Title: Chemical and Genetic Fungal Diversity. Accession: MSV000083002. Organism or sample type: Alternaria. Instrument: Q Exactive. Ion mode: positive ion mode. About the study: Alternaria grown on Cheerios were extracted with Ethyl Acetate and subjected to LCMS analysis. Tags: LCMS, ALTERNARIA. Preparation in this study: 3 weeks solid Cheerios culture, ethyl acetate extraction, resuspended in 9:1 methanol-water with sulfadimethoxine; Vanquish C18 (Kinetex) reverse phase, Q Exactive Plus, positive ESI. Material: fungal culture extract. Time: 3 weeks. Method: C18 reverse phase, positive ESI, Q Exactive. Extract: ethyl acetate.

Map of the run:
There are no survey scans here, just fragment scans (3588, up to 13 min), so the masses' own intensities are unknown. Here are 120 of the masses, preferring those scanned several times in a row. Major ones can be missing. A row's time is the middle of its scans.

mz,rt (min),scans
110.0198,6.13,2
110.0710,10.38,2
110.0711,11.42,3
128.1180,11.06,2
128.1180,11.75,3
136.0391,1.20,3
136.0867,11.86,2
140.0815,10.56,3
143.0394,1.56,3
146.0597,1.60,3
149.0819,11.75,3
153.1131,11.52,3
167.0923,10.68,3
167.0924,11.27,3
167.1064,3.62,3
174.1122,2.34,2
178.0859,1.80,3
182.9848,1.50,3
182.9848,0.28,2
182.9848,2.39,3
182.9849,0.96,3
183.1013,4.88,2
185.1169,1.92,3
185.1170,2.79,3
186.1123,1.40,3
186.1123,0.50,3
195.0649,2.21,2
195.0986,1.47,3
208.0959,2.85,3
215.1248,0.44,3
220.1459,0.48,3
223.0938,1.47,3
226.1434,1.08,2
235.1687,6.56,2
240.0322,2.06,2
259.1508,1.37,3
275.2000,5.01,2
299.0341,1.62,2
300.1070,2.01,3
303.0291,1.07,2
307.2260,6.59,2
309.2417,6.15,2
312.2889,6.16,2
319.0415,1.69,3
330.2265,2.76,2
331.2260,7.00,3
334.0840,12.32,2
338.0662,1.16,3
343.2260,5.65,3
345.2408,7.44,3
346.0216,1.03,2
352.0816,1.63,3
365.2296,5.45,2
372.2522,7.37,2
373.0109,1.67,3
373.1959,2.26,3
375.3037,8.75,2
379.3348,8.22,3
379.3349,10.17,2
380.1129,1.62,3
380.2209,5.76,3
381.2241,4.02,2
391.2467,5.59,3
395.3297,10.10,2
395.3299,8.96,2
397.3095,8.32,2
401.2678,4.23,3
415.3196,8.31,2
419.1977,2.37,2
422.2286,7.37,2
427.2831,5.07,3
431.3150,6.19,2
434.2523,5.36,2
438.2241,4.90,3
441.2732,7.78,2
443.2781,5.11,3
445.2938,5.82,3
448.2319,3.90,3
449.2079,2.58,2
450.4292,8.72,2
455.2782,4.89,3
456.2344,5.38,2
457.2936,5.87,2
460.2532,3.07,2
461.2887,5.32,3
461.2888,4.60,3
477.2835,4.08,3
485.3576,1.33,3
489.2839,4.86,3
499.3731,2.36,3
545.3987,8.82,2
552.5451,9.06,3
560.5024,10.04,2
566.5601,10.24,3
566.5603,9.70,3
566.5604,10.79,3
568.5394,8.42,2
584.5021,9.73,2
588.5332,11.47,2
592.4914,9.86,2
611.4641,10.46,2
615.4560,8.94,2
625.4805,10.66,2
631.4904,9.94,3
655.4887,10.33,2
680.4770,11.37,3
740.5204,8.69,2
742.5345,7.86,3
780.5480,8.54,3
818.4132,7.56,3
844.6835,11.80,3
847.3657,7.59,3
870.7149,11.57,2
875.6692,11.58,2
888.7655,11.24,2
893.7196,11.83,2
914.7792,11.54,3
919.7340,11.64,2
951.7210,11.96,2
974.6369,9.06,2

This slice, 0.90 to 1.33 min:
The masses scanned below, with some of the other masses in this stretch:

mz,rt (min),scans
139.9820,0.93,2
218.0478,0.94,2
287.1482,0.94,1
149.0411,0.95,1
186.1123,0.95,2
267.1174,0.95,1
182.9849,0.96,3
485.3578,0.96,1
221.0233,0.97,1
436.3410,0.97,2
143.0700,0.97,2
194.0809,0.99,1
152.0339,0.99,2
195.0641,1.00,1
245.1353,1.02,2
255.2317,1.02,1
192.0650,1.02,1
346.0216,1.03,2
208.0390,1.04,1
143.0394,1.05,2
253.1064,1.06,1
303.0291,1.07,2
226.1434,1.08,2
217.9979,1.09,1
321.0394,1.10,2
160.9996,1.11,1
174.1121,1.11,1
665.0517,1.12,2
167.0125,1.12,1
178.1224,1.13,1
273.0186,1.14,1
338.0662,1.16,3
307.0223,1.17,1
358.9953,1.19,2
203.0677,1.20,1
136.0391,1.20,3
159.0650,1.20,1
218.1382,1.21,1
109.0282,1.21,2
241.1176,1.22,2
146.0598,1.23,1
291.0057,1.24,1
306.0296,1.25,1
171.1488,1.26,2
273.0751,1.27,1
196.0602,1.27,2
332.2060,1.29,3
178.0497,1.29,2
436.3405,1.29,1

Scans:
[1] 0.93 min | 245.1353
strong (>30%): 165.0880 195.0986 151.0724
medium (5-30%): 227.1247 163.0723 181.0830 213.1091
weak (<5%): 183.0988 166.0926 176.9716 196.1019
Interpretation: Ion C8H17N6O3+, likely [M+H]+ of C8H16N6O3; structure open. Estimated probability 0.70.
Peak assignments:
227.1247 C8H15N6O2+ (H2O lost)
213.1091 C7H13N6O2+ (CH4O lost)
195.0986 C7H11N6O+
181.0830 C6H9N6O+
165.0880 C6H9N6+
163.0723 C6H7N6+

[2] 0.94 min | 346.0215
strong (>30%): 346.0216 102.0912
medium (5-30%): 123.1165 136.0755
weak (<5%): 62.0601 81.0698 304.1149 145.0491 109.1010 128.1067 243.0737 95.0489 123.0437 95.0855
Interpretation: Fragments with one fitting formula: 136.0755 C8H10NO+, 123.1165 C9H15+, 102.0912 C5H12NO+, 81.0698 C6H9+, 62.0601 C2H8NO+.

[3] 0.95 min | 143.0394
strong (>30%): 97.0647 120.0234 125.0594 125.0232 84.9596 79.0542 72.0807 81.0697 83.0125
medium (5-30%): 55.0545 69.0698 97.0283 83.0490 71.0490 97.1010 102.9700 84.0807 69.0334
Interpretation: Fragments with one fitting formula: 97.0647 C6H9O+, 83.0490 C5H7O+, 81.0697 C6H9+, 79.0542 C6H7+, 71.0490 C4H7O+, 69.0698 C5H9+, 69.0334 C4H5O+.

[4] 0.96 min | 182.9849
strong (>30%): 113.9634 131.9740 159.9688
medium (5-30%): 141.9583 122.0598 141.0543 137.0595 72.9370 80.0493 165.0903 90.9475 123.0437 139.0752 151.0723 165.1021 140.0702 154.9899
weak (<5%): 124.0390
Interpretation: Probably not a sample metabolite as such: iron adduct ion, FeC5H7N2O2+. This scan alone may not settle the call. Estimated probability 0.92.

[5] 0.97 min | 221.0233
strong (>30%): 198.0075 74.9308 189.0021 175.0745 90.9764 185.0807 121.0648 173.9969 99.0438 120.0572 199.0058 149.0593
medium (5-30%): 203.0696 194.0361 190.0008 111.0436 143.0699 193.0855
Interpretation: Probably not a sample metabolite as such: calcium adduct ion, CaC5H12N3O2Cl+. Estimated probability 0.56.

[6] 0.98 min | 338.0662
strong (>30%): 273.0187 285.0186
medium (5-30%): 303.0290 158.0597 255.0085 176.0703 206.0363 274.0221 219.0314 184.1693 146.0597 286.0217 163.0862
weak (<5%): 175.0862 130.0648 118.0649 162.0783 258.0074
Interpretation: Ion C12H18Cl2N3O4+, likely [M+NH4]+ of C12H14Cl2N2O4; structure open. Estimated probability 0.86. Class: Benzene and substituted derivatives.
Peak assignments:
303.0290 C12H13Cl2N2O3+ (H2O + NH3 lost)
285.0186 C12H11Cl2N2O2+ (2 H2O + NH3 lost)
273.0187 C11H11Cl2N2O2+
255.0085 C11H9Cl2N2O+
219.0314 C11H8ClN2O+
206.0363 C11H9ClNO+
176.0703 C10H10NO2+
175.0862 C10H11N2O+
163.0862 C9H11N2O+
158.0597 C10H8NO+
146.0597 C9H8NO+
130.0648 C9H8N+
Candidates for C12H14Cl2N2O4 [M+NH4]+, with the chance of each:
NC(=O)c1ccc(C(O)C(CO)NC(=O)C(Cl)Cl)cc1 0.18
O=CNc1ccc(C(O)C(CO)NC(=O)C(Cl)Cl)cc1 (in silico) 0.12
not listed 0.70

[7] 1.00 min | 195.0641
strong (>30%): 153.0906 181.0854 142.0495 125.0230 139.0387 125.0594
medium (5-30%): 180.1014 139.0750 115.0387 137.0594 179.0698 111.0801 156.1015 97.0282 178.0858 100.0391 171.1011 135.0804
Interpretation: Tentative composition C10H11O4+. This scan alone may not settle the call. Much of the strong signal is not assigned to this ion.

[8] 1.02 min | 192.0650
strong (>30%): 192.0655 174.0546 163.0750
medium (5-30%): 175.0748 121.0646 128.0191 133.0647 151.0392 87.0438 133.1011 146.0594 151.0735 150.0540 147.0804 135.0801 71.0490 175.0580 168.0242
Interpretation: Ion C10H10NO3+, likely [M+H]+ of C10H9NO3; structure open. Estimated probability 0.72.
Peak assignments:
192.0655 precursor
174.0546 C10H8NO2+ (H2O lost)
151.0392 C8H7O3+ (C2H3N lost)
150.0540 C8H8NO2+ (C2H2O lost)
146.0594 C9H8NO+ (CH2O2 lost)
133.0647 C9H9O+ (CHNO2 lost)
121.0646 C8H9O+ (C2HNO2 lost)
87.0438 C4H7O2+
71.0490 C4H7O+

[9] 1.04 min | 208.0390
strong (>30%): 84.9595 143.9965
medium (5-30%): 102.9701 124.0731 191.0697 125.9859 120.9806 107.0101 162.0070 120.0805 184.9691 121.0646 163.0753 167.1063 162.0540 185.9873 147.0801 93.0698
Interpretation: Unknown.

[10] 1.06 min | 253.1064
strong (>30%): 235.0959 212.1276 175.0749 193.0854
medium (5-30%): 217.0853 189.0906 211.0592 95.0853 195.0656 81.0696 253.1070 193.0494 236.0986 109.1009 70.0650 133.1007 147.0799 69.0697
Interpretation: Precursor loses H2O to 235.0959, 2 H2O to 217.0853, C2H4O2 to 193.0854, CH2O2 + H2O to 189.0906. Fragments with one fitting formula: 133.1007 C10H13+, 109.1009 C8H13+, 95.0853 C7H11+, 81.0696 C6H9+, 70.0650 C4H8N+, 69.0697 C5H9+.

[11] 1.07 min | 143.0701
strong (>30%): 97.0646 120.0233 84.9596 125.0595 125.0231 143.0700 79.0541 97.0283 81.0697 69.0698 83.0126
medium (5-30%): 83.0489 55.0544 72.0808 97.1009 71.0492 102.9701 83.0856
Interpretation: Precursor loses H2O to 125.0595, CH2O2 to 97.0646, C2H6O to 97.0283, CH2O2 + H2O to 79.0541. Fragments with one fitting formula: 125.0595 C7H9O2+, 97.0646 C6H9O+, 97.0283 C5H5O2+, 83.0856 C6H11+, 83.0489 C5H7O+, 83.0126 C4H3O2+, 81.0697 C6H9+, 79.0541 C6H7+, 71.0492 C4H7O+, 69.0698 C5H9+, 55.0544 C4H7+.

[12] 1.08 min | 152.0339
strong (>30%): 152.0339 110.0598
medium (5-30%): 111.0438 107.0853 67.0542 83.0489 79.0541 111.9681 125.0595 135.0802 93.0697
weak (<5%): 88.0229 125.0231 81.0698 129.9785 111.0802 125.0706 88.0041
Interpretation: Precursor loses HCN to 125.0231. Fragments with one fitting formula: 125.0231 C6H5O3+.

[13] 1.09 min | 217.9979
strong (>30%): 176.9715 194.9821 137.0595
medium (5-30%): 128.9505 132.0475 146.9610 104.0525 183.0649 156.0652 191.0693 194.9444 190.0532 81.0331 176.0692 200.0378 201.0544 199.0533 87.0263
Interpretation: Tentative composition C6H7ClFNNaO3+. This scan alone may not settle the call.

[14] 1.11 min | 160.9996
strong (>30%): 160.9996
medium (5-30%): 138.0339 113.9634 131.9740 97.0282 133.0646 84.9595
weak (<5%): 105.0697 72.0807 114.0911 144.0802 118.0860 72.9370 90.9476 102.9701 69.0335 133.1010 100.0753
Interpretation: Tentative composition C7H6KO2+. This ion alone may not settle the call.

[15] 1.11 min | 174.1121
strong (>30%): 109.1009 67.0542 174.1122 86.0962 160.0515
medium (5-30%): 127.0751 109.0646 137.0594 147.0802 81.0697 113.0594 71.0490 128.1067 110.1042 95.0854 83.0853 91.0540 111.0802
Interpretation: The ion is C8H16NO3+. Estimated probability 0.99.
Peak assignments:
174.1122 precursor
128.1067 C7H14NO+ (CH2O2 lost)
127.0751 C7H11O2+ (CH5NO lost)
113.0594 C6H9O2+ (C2H7NO lost)
111.0802 C7H11O+ (CH5NO2 lost)
109.0646 C7H9O+
95.0854 C7H11+ (CH5NO3 lost)
91.0540 C7H7+
86.0962 C5H12N+ (C3H4O3 lost)
83.0853 C6H11+ (C2H5NO3 lost)
81.0697 C6H9+ (C2H7NO3 lost)
71.0490 C4H7O+
67.0542 C5H7+

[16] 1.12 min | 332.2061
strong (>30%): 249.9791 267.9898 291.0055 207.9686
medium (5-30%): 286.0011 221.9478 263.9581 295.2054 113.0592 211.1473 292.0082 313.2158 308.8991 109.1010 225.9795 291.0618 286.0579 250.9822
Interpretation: Tentative composition C16H30NO6+. This scan alone may not settle the call. Much of the strong signal is not assigned to this ion.

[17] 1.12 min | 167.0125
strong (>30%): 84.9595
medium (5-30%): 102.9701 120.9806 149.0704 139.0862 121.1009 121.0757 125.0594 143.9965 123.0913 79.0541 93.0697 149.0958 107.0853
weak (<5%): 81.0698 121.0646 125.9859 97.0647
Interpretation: Likely inorganic or metal-containing ion. This scan alone may not settle the call. Estimated probability 0.78.

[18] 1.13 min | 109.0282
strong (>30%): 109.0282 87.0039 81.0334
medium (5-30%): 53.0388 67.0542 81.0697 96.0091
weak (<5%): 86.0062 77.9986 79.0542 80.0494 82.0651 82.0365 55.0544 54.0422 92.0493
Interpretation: The ion is C6H5O2+.

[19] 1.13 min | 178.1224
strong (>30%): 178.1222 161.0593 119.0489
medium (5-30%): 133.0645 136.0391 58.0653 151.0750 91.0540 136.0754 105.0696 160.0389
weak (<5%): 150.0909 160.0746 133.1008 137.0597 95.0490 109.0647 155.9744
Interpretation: The ion is C11H16NO+. Estimated probability 0.96.
Peak assignments:
178.1222 precursor
150.0909 C9H12NO+ (C2H4 lost)
136.0754 C8H10NO+ (C3H6 lost)
133.1008 C10H13+ (CH3NO lost)
133.0645 C9H9O+ (C2H7N lost)
119.0489 C8H7O+ (C3H9N lost)
109.0647 C7H9O+ (C4H7N lost)
105.0696 C8H9+ (C3H7NO lost)
95.0490 C6H7O+ (C5H9N lost)
91.0540 C7H7+ (C4H9NO lost)
58.0653 C3H8N+
Candidates for C11H16NO [M]+, with the chance of each:
(2-formylphenyl)methyl-trimethylazanium, C[N+](C)(C)Cc1ccccc1C=O 0.25
trimethyl(phenacyl)azanium, C[N+](C)(C)CC(=O)c1ccccc1 0.04
(3-formylphenyl)methyl-trimethylazanium, C[N+](C)(C)Cc1cccc(C=O)c1 0.03
not listed 0.68

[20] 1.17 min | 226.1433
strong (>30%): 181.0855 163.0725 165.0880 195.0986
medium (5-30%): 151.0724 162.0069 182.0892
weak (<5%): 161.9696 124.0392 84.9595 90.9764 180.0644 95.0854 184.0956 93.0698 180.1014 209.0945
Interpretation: Tentative composition C12H20NO3+. Much of the strong signal is not assigned to this ion.

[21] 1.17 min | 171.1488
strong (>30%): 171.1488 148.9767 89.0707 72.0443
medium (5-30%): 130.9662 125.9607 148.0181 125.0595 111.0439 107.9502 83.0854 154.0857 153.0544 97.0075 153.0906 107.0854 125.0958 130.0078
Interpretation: Tentative composition C9H19N2O+.

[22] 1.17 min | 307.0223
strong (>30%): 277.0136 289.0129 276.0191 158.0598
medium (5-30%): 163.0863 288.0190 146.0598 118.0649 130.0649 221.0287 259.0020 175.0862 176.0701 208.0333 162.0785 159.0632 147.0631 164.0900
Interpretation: Likely metal adduct ion. Estimated probability 0.56.

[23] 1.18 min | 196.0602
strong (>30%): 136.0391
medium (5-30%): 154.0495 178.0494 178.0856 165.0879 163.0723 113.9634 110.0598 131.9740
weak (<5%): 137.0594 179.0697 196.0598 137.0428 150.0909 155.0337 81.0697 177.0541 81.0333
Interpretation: Ion C9H10NO4+, likely [M+H]+ of C9H9NO4; structure open. Estimated probability 0.99. Class: Benzene and substituted derivatives.
Peak assignments:
196.0598 precursor
178.0494 C9H8NO3+ (H2O lost)
154.0495 C7H8NO3+ (C2H2O lost)
137.0594 C8H9O2+ (CHNO2 lost)
136.0391 C7H6NO2+ (C2H4O2 lost)
110.0598 C6H8NO+ (C3H2O3 lost)
Candidates for C9H9NO4 [M+H]+, with the chance of each:
4-acetamidosalicylic acid, CC(=O)Nc1ccc(C(=O)O)c(O)c1 0.09
N-Acetyl Mesalazine, CC(=O)Nc1ccc(O)c(C(=O)O)c1 0.07
3-Acetamido-4-hydroxybenzoic acid, CC(=O)Nc1cc(C(=O)O)ccc1O 0.03
not listed 0.81

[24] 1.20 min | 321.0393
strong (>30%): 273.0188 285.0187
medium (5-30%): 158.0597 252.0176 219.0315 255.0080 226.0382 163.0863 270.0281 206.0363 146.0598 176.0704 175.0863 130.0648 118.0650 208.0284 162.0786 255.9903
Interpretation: This mass peaks at the same time as that of scan 6, and together they fit one molecule, C12H14Cl2N2O4, as [M+NH4]+ there and [M+H]+ here. Tentatively NC(=O)c1ccc(C(O)C(CO)NC(=O)C(Cl)Cl)cc1 or a related isomer (C12H14Cl2N2O4, [M+H]+). Estimated probability 0.51.
Peak assignments:
285.0187 C12H11Cl2N2O2+ (2 H2O lost)
273.0188 C11H11Cl2N2O2+ (CH4O2 lost)
255.0080 C11H9Cl2N2O+
252.0176 C9H12Cl2NO3+ (C3H3NO lost)
219.0315 C11H8ClN2O+
208.0284 C8H12Cl2NO+
206.0363 C11H9ClNO+
176.0704 C10H10NO2+
175.0863 C10H11N2O+
163.0863 C9H11N2O+
158.0597 C10H8NO+
146.0598 C9H8NO+
130.0648 C9H8N+
118.0650 C8H8N+
Candidates for C12H14Cl2N2O4 [M+H]+, with the chance of each:
NC(=O)c1ccc(C(O)C(CO)NC(=O)C(Cl)Cl)cc1 0.36
O=CNc1ccc(C(O)C(CO)NC(=O)C(Cl)Cl)cc1 (in silico) 0.03
not listed 0.61

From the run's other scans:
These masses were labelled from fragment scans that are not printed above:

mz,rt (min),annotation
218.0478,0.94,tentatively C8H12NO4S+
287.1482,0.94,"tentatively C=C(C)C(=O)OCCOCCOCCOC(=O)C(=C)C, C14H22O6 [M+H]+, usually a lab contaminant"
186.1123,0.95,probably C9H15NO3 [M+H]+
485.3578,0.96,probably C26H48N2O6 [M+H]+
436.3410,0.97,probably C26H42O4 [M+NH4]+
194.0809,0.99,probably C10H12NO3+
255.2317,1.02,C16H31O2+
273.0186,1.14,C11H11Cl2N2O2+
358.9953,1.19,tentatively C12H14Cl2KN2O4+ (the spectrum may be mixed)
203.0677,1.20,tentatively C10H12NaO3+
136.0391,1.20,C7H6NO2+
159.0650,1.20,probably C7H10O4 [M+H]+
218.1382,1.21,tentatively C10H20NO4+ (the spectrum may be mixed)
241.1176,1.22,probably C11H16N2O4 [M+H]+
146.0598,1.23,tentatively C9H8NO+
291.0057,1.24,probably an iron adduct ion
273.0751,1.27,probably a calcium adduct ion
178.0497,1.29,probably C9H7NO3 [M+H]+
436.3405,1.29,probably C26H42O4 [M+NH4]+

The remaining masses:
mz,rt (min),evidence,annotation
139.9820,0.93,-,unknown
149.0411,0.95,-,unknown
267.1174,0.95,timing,probably [M+Na]+ of the molecule that gives 245.1353 (C8H16N6O3)
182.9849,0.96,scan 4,probably an iron adduct ion
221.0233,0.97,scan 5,probably a calcium adduct ion
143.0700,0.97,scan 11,unknown
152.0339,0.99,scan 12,unknown
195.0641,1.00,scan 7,tentatively C10H11O4+ (the spectrum may be mixed)
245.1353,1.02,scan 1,probably C8H16N6O3 [M+H]+
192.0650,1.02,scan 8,probably C10H9NO3 [M+H]+
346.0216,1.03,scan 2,unknown
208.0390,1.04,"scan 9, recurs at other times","unknown (perhaps background, or a peak's tail)"
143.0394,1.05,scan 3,unknown
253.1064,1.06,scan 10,unknown
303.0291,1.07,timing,probably [M+H-H2O]+ of the molecule that gives 321.0394 (tentatively NC(=O)c1ccc(C(O)C(CO)NC(=O)C(Cl)Cl)cc1 or an isomer)
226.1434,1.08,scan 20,tentatively C12H20NO3+ (the spectrum may be mixed)
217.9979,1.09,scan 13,tentatively C6H7ClFNNaO3+
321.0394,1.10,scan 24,"tentatively NC(=O)c1ccc(C(O)C(CO)NC(=O)C(Cl)Cl)cc1 or an isomer, C12H14Cl2N2O4 [M+H]+"
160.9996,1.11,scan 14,tentatively C7H6KO2+
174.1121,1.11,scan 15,C8H16NO3+
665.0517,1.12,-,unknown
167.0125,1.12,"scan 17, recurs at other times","probably an inorganic or metal-containing ion (perhaps background, or a peak's tail)"
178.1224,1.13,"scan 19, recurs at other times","C11H16NO+ (perhaps background, or a peak's tail)"
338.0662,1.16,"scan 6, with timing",probably [M+NH4]+ of the molecule that gives 321.0394 (tentatively NC(=O)c1ccc(C(O)C(CO)NC(=O)C(Cl)Cl)cc1 or an isomer)
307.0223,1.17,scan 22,probably a metal adduct ion
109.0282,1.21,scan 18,probably C6H5O2+
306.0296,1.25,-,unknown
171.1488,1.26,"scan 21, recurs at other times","tentatively C9H19N2O+ (perhaps background, or a peak's tail)"
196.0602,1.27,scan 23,probably C9H9NO4 [M+H]+
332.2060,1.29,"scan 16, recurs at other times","tentatively C16H30NO6+ (the spectrum may be mixed) (perhaps background, or a peak's tail)"

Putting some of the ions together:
- At 1.02 min, 2 masses probably come from one molecule, C8H16N6O3: 245.1353 [M+H]+ and 267.1174 [M+Na]+.
- At 1.10 min, 3 masses probably come from one molecule, tentatively NC(=O)c1ccc(C(O)C(CO)NC(=O)C(Cl)Cl)cc1 or an isomer (C12H14Cl2N2O4): 321.0394 [M+H]+, 338.0662 [M+NH4]+ and 303.0291 [M+H-H2O]+.